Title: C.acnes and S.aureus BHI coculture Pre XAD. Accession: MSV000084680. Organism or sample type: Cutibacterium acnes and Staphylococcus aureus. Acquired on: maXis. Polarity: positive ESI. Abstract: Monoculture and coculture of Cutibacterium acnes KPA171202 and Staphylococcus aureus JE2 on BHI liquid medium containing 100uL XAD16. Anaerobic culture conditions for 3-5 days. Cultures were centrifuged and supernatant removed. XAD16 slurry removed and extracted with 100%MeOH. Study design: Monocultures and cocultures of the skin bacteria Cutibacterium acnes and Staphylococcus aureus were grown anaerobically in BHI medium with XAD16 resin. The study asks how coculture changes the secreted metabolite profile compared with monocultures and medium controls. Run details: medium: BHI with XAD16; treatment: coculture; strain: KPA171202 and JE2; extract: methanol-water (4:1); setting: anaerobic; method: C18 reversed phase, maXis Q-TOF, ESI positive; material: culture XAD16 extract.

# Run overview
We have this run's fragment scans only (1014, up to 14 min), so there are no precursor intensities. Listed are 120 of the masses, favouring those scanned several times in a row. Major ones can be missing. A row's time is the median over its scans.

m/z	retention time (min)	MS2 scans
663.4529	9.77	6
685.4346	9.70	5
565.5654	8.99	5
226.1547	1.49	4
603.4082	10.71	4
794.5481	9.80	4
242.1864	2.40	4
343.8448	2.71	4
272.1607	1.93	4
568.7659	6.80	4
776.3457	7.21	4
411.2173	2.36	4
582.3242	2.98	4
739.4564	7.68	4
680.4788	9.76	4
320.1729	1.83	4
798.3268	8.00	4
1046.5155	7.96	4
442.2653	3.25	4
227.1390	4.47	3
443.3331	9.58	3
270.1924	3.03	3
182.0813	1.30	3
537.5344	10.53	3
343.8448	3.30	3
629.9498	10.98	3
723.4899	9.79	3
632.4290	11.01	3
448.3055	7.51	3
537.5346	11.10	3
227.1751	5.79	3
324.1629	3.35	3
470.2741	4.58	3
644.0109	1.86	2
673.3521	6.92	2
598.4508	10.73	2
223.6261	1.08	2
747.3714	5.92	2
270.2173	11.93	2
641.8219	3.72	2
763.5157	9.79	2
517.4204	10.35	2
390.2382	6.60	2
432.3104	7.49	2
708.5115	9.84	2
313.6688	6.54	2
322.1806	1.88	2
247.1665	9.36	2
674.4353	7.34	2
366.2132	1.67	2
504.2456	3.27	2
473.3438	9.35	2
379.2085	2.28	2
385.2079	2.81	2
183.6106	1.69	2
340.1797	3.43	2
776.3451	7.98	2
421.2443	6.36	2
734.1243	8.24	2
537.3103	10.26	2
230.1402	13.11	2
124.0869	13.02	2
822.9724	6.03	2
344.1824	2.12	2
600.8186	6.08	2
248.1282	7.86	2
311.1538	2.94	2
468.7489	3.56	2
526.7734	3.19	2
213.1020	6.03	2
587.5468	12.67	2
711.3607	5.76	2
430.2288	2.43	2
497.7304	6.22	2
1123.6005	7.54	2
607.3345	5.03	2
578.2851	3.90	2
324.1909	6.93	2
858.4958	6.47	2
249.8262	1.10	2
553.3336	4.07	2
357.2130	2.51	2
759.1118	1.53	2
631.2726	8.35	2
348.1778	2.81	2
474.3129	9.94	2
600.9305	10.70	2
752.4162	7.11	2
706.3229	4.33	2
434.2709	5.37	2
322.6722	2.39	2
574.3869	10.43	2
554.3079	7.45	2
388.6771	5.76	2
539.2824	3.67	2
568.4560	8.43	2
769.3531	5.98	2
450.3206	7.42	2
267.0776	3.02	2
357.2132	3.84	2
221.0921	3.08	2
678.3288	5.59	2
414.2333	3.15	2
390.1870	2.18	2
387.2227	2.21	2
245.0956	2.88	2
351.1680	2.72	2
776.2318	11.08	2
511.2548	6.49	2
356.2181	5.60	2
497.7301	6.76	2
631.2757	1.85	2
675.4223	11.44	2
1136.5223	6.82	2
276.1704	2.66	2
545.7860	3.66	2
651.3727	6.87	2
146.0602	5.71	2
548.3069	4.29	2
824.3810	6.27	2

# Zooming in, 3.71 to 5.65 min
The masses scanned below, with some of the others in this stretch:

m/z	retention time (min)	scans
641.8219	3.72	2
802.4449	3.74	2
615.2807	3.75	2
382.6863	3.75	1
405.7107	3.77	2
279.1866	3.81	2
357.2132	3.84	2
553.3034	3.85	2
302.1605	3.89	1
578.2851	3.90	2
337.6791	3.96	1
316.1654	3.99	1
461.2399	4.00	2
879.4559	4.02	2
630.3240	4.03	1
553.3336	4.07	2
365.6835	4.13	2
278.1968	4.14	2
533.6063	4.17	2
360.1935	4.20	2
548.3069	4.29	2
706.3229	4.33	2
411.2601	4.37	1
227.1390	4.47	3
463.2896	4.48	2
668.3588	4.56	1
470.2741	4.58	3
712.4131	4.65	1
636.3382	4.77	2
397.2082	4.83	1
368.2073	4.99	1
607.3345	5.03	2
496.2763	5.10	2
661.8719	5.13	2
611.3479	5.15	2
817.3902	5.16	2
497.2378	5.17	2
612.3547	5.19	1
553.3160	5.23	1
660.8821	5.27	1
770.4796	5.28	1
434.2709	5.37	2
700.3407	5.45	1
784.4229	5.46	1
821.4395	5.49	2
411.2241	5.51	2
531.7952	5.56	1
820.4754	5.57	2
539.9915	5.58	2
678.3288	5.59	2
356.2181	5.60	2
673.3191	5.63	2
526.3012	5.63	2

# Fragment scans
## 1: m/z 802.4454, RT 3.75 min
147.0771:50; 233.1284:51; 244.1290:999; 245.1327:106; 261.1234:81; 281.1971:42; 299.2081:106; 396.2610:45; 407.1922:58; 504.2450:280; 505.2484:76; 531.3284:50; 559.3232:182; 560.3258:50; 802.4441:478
[M+H]+ of C38H59N9O10; a weak lead is CC(NC(=O)C(N)CCCCN)C(=O)NC(C(=O)N1CCCC1C(=O)NC(Cc1ccc(O)cc1)C(=O)N1CCCC1C(=O)NC(CCC(N)=O)C(=O)O)C(C)C or something close to it. Likely class: Carboxylic acids and derivatives.
Peak formulas, by exact mass:
- 802.4441 C38H60N9O10+ (precursor)
- 504.2450 C24H34N5O7+
- 299.2081 C14H27N4O3+
- 261.1234 C14H17N2O3+
- 244.1290 C10H18N3O4+
- 233.1284 C13H17N2O2+
- 147.0771 C5H11N2O3+

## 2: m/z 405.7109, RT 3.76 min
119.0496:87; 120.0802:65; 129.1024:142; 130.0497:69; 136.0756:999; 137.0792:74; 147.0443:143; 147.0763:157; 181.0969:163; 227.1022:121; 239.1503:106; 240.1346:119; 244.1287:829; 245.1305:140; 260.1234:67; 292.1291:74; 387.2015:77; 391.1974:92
By mass alone: 147.0763 C5H11N2O3+, 130.0497 C5H8NO3+, 120.0802 C8H10N+. Formula: undetermined. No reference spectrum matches.

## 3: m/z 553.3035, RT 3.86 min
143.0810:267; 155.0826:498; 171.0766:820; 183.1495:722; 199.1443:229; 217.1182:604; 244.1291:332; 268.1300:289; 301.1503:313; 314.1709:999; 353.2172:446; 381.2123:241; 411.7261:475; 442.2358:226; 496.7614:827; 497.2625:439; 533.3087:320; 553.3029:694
By mass alone: 143.0810 C6H11N2O2+. Formula: undetermined. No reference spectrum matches.

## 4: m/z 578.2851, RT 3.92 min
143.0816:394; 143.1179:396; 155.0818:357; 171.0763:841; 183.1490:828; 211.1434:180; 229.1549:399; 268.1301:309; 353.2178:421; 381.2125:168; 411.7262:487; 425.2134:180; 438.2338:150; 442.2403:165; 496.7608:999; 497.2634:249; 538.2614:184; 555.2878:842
C24H44N5O9S+; most likely C24H43N5O9S as [M+H]+. No structure assigned. This scan alone may not settle the call.
Peak formulas, by exact mass:
- 425.2134 C21H33N2O5S+
- 268.1301 C12H18N3O4+
- 229.1549 C11H21N2O3+
- 211.1434 C11H19N2O2+
- 183.1490 C10H19N2O+
- 171.0763 C7H11N2O3+
- 155.0818 C7H11N2O2+
- 143.1179 C7H15N2O+
- 143.0816 C6H11N2O2+

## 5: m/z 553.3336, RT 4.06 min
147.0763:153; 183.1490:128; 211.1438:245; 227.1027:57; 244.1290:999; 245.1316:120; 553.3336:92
[M+H]+ of C26H44N6O7; a weak lead is CC(C)CC(N)C(=O)N1CCCC1C(=O)NC(C(=O)N1CCCC1C(=O)NC(CCC(N)=O)C(=O)O)C(C)C or something close to it.
Peak formulas, by exact mass:
- 553.3336 C26H45N6O7+ (precursor)
- 244.1290 C10H18N3O4+
- 211.1438 C11H19N2O2+
- 183.1490 C10H19N2O+
- 147.0763 C5H11N2O3+

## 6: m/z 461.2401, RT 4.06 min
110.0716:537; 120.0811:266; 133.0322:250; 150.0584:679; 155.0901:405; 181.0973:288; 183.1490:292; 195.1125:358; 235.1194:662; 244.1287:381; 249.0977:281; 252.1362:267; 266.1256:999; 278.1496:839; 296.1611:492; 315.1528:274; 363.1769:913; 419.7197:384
By mass alone: 120.0811 C8H10N+. Formula: undetermined. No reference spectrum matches.

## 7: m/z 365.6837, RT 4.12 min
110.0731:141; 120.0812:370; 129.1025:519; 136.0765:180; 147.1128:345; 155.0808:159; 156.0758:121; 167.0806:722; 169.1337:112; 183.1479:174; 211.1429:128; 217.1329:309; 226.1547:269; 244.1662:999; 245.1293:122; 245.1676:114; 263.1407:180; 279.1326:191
By mass alone: 147.1128 C6H15N2O2+, 136.0765 C8H10NO+, 120.0812 C8H10N+. Formula: undetermined. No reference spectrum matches.

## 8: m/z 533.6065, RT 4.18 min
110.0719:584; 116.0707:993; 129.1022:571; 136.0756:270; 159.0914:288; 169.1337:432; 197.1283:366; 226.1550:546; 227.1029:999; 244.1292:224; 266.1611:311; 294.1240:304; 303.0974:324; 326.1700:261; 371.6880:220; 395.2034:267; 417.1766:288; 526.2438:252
By mass alone: 159.0914 C10H11N2+, 116.0707 C5H10NO2+. Formula: undetermined. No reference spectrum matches.

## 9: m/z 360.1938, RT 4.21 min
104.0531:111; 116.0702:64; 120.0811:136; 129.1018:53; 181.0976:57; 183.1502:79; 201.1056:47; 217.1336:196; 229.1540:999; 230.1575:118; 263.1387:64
C16H30N3O4S+; most likely C16H29N3O4S as [M+H]+. No structure assigned.
Peak formulas, by exact mass:
- 263.1387 C14H19N2O3+
- 229.1540 C11H21N2O3+
- 217.1336 C13H17N2O+
- 201.1056 C9H17N2OS+
- 183.1502 C10H19N2O+
- 181.0976 C9H13N2O2+
- 129.1018 C6H13N2O+
- 120.0811 C8H10N+
- 116.0702 C5H10NO2+
- 104.0531 C4H10NS+
Chance of each structure for C16H29N3O4S [M+H]+:
- Met-Pro-Ile, CCC(C)C(NC(=O)C1CCCN1C(=O)C(N)CCSC)C(=O)O, p=26%
- Met-Pro-Leu, CSCCC(N)C(=O)N1CCCC1C(=O)NC(CC(C)C)C(=O)O, p=21%
- not listed, p=53%

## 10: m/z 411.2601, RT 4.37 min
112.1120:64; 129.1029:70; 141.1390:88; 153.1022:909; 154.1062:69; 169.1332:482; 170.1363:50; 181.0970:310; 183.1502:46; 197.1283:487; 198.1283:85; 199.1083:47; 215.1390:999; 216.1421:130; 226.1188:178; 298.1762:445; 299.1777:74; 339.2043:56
C20H35N4O5+; most likely C20H34N4O5 as [M+H]+. No structure assigned.
Peak formulas, by exact mass:
- 298.1762 C14H24N3O4+
- 226.1188 C10H16N3O3+
- 215.1390 C10H19N2O3+
- 199.1083 C9H15N2O3+
- 198.1283 C14H16N+
- 197.1283 C10H17N2O2+
- 183.1502 C10H19N2O+
- 181.0970 C9H13N2O2+
- 169.1332 C9H17N2O+
- 153.1022 C8H13N2O+
- 141.1390 C8H17N2+
- 129.1029 C6H13N2O+
- 112.1120 C7H14N+

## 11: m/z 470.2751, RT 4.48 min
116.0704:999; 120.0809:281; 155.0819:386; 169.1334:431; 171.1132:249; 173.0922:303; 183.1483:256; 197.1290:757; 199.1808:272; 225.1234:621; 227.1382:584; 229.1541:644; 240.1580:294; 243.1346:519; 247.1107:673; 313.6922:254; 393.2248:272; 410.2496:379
By mass alone: 120.0809 C8H10N+, 116.0704 C5H10NO2+. Formula: undetermined. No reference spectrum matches.

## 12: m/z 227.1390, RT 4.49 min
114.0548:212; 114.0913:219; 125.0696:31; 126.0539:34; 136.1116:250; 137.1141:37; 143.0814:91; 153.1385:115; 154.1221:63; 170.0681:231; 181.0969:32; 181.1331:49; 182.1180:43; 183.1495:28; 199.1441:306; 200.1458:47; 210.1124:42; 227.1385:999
[M+H]+ of C11H18N2O3; a weak lead is cyclo(L-Leu-L-4-Hyp), CC(C)CC1NC(=O)C2CC(O)CN2C1=O or something close to it. Likely class: Carboxylic acids and derivatives.
Peak formulas, by exact mass:
- 227.1385 C11H19N2O3+ (precursor)
- 210.1124 C11H16NO3+ loss of NH3
- 199.1441 C10H19N2O2+ loss of CO
- 183.1495 C10H19N2O+ loss of CO2
- 182.1180 C10H16NO2+ loss of CH3NO
- 181.1331 C10H17N2O+ loss of CH2O2
- 181.0969 C9H13N2O2+ loss of C2H6O
- 170.0681 C7H10N2O3+•
- 154.1221 C9H16NO+ loss of C2H3NO2
- 153.1385 C9H17N2+ loss of C2H2O3
- 143.0814 C6H11N2O2+ loss of C5H8O
- 136.1116 C9H14N+ loss of C2H5NO3
- 114.0913 C6H12NO+
- 114.0548 C5H8NO2+
Chance of each structure for C11H18N2O3 [M+H]+:
- cyclo(L-Leu-L-4-Hyp), CC(C)CC1NC(=O)C2CC(O)CN2C1=O, p=14%
- CCC(C)C1NC(=O)C2CC(O)CN2C1=O, p=6%
- not listed, p=80%

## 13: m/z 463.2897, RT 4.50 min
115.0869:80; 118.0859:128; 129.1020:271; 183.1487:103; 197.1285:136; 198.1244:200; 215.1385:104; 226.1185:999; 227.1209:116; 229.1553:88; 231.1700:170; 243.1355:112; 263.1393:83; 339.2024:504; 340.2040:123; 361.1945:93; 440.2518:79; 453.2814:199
By mass alone: 118.0859 C5H12NO2+, 115.0869 C5H11N2O+. Formula: undetermined. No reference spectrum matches.

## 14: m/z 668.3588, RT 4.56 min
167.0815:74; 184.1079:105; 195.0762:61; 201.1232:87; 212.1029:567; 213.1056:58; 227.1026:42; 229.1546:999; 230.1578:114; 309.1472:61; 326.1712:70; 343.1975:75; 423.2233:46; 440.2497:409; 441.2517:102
C30H50N7O10+; most likely C30H49N7O10 as [M+H]+. No structure assigned. Likely class: Peptidomimetics.
Peak formulas, by exact mass:
- 229.1546 C11H21N2O3+
- 227.1026 C10H15N2O4+
- 212.1029 C9H14N3O3+
- 201.1232 C9H17N2O3+
- 195.0762 C9H11N2O3+
- 184.1079 C8H14N3O2+
- 167.0815 C8H11N2O2+

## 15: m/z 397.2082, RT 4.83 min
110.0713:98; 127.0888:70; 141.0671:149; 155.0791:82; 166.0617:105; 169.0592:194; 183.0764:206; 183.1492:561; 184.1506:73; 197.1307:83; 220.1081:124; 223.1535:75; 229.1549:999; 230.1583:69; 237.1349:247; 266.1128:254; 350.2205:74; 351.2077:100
C18H29N4O6+; most likely C18H28N4O6 as [M+H]+. No structure assigned. Likely class: Polypeptides.
Peak formulas, by exact mass:
- 266.1128 C12H16N3O4+
- 229.1549 C11H21N2O3+
- 223.1535 C10H23O5+
- 220.1081 C11H14N3O2+
- 183.1492 C10H19N2O+
- 183.0764 C8H11N2O3+
- 166.0617 C7H8N3O2+
- 110.0713 C5H8N3+
Chance of each structure for C18H28N4O6 [M+H]+:
- CCC(C)C(NC(=O)C1CCCN1C(=O)CNC(=O)C1CCC(=O)N1)C(=O)O (in silico), p=12%
- CC(C)CC(NC(=O)C1CCCN1C(=O)CNC(=O)C1CCC(=O)N1)C(=O)O (in silico), p=6%
- not listed, p=82%

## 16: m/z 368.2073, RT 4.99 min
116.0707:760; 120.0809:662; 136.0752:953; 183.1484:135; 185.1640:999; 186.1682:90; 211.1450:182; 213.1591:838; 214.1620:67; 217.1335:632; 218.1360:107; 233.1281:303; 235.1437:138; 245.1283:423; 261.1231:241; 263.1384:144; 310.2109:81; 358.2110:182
By mass alone: 120.0809 C8H10N+, 116.0707 C5H10NO2+. Formula: undetermined. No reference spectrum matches.

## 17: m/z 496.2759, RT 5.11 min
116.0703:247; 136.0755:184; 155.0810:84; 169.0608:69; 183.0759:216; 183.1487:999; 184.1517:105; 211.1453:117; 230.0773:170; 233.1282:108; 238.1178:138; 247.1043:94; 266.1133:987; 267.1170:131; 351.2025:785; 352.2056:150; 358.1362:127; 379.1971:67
C23H38N5O7+; most likely C23H37N5O7 as [M+H]+. No structure assigned. Likely class: Polypeptides.
Peak formulas, by exact mass:
- 379.1971 C18H27N4O5+
- 358.1362 C13H20N5O7+
- 351.2025 C17H27N4O4+
- 266.1133 C12H16N3O4+
- 247.1043 C8H15N4O5+
- 238.1178 C11H16N3O3+
- 233.1282 C13H17N2O2+
- 230.0773 C8H12N3O5+
- 211.1453 C11H19N2O2+
- 183.1487 C10H19N2O+
- 183.0759 C8H11N2O3+
- 169.0608 C7H9N2O3+
- 155.0810 C7H11N2O2+
- 136.0755 C8H10NO+
- 116.0703 C5H10NO2+
Chance of each structure for C23H37N5O7 [M+H]+:
- CCC(C)C(NC(=O)C1CCCN1C(=O)CNC(=O)C1CCC(=O)N1)C(=O)NC(C(=O)O)C(C)C (in silico), p=8%
- CC(C)CC(NC(=O)C1CCCN1C(=O)CNC(=O)C1CCC(=O)N1)C(=O)NC(C(=O)O)C(C)C (in silico), p=5%
- not listed, p=87%

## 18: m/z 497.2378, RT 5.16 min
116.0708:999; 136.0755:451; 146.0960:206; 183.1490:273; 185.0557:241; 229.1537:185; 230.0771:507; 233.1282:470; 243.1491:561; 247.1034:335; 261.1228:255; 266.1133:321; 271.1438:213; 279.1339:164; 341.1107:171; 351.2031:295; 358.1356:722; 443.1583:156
By mass alone: 146.0960 C10H12N+, 116.0708 C5H10NO2+. Formula: undetermined. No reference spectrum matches.

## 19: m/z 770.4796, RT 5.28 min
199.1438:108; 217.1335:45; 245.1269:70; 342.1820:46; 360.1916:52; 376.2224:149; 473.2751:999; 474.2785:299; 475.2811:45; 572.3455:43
C40H64N7O8+; most likely C40H63N7O8 as [M+H]+. No structure assigned. Likely class: Polypeptides.
Peak formulas, by exact mass:
- 572.3455 C30H46N5O6+
- 342.1820 C19H24N3O3+
- 217.1335 C13H17N2O+
- 199.1438 C10H19N2O2+
Chance of each structure for C40H63N7O8 [M+H]+:
- CC(C)CC(NC(=O)C(Cc1ccccc1)NC(=O)C1CCCN1C(=O)C1CCCN1C(=O)C(NC(=O)C(NC(=O)C(N)C(C)C)C(C)C)C(C)C)C(=O)O (in silico), p=15%
- not listed, p=85%

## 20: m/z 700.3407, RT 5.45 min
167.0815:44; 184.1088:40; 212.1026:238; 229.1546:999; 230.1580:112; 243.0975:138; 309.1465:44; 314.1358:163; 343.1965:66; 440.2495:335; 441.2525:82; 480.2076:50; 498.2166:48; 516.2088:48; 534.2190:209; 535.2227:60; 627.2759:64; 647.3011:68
C38H44F2N7O4+ fits the precursor's mass; [M+H]+ of C38H43F2N7O4. Structure not assigned.
Peak formulas, by exact mass:
- 627.2759 C36H37F2N4O4+ loss of C2H7N3
- 516.2088 C30H28F2N3O3+
- 229.1546 C11H21N2O3+
- 212.1026 C9H14N3O3+
- 167.0815 C8H11N2O2+

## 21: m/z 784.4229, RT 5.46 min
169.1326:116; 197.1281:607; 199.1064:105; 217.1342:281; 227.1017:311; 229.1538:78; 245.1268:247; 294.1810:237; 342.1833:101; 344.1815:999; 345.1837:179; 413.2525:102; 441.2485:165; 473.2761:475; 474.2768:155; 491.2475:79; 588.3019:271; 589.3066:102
C39H58N7O10+; most likely C39H57N7O10 as [M+H]+. No structure assigned. Likely class: Carboxylic acids and derivatives.
Peak formulas, by exact mass:
- 294.1810 C15H24N3O3+
- 229.1538 C11H21N2O3+
- 217.1342 C13H17N2O+
- 199.1064 C7H13N5O2+•
- 197.1281 C10H17N2O2+
Chance of each structure for C39H57N7O10 [M+H]+:
- CC(C)C(NC(=O)C(CCC(=O)O)NC(=O)C1CCCN1C(=O)C(Cc1ccccc1)NC(=O)C1CCCN1C(=O)C(NC(=O)C1CCCN1)C(C)C)C(=O)O (in silico), p=7%
- CC(C)C(N)C(=O)N1CCCC1C(=O)N1CCCC1C(=O)NC(Cc1ccccc1)C(=O)N1CCCC1C(=O)NC(CCC(=O)O)C(=O)NC(C(=O)O)C(C)C (in silico), p=4%
- not listed, p=89%

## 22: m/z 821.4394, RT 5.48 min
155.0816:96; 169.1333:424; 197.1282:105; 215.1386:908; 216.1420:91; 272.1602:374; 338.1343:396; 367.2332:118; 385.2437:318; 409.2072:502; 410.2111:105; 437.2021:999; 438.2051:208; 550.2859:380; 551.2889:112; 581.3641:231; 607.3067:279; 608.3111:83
C38H61N8O12+; most likely C38H60N8O12 as [M+H]+. No structure assigned. Likely class: Polypeptides.
Peak formulas, by exact mass:
- 272.1602 C12H22N3O4+
- 215.1386 C10H19N2O3+
- 197.1282 C10H17N2O2+
- 169.1333 C9H17N2O+
- 155.0816 C7H11N2O2+
Chance of each structure for C38H60N8O12 [M+H]+:
- CC(C)CC(NC(=O)C(NC(=O)C1CCCN1C(=O)C(CCC(=O)O)NC(=O)C1CCC(=O)N1)C(C)C)C(=O)NCC(=O)N1CCCC1C(=O)NC(C(=O)O)C(C)C (in silico), p=20%
- not listed, p=80%

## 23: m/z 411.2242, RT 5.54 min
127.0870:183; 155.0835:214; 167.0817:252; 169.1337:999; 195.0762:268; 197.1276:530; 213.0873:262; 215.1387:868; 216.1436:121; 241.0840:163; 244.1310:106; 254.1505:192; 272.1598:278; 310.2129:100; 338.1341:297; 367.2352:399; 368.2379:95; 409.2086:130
Mass differences fit CO2 to 367.2352. By mass alone: 127.0870 C6H11N2O+. Formula: undetermined. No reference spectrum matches.

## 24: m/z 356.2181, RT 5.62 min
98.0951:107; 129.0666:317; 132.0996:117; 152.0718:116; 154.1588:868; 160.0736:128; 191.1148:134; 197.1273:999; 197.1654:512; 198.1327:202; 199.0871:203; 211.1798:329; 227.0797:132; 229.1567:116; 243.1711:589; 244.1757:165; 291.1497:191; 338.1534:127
Ion formula probably C17H30N3O5+.
Peak formulas, by exact mass:
- 243.1711 C12H23N2O3+
- 229.1567 C14H19N3+•
- 227.0797 C10H13NO5+•
- 211.1798 C12H23N2O+
- 197.1654 C11H21N2O+
- 154.1588 C10H20N+
- 129.0666 C5H9N2O2+

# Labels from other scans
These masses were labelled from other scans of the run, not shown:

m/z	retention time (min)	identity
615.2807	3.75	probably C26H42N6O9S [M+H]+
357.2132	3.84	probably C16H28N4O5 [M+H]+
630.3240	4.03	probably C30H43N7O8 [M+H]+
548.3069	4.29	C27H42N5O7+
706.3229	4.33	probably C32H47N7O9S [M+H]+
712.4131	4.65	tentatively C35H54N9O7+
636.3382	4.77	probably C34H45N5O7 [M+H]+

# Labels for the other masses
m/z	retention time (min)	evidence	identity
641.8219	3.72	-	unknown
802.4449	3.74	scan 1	tentatively CC(NC(=O)C(N)CCCCN)C(=O)NC(C(=O)N1CCCC1C(=O)NC(Cc1ccc(O)cc1)C(=O)N1CCCC1C(=O)NC(CCC(N)=O)C(=O)O)C(C)C or an isomer, C38H59N9O10 [M+H]+
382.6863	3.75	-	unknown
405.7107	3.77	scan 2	unknown
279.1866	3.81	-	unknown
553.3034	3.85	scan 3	unknown
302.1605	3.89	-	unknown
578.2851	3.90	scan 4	probably C24H43N5O9S [M+H]+
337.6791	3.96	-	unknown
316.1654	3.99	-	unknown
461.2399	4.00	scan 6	unknown
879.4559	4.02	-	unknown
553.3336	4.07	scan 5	tentatively CC(C)CC(N)C(=O)N1CCCC1C(=O)NC(C(=O)N1CCCC1C(=O)NC(CCC(N)=O)C(=O)O)C(C)C or an isomer, C26H44N6O7 [M+H]+
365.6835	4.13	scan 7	unknown
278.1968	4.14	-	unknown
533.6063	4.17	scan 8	unknown
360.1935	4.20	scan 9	probably C16H29N3O4S [M+H]+
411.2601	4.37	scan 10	probably C20H34N4O5 [M+H]+
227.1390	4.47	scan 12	tentatively cyclo(L-Leu-L-4-Hyp) or an isomer, C11H18N2O3 [M+H]+
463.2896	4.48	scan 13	unknown
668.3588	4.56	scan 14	probably C30H49N7O10 [M+H]+
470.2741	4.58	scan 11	unknown
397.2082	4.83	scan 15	probably C18H28N4O6 [M+H]+
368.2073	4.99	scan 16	unknown
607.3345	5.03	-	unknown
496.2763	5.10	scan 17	probably C23H37N5O7 [M+H]+
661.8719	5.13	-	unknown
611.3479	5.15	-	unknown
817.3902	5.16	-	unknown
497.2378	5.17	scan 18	unknown
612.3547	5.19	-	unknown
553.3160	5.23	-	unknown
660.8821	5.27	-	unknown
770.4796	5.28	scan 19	probably C40H63N7O8 [M+H]+
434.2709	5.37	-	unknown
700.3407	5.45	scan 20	probably C38H43F2N7O4 [M+H]+
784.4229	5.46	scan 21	probably C39H57N7O10 [M+H]+
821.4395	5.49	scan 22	probably C38H60N8O12 [M+H]+
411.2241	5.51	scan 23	unknown
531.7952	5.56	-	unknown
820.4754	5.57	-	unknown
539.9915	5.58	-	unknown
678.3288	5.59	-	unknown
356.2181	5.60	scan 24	tentatively C17H30N3O5+
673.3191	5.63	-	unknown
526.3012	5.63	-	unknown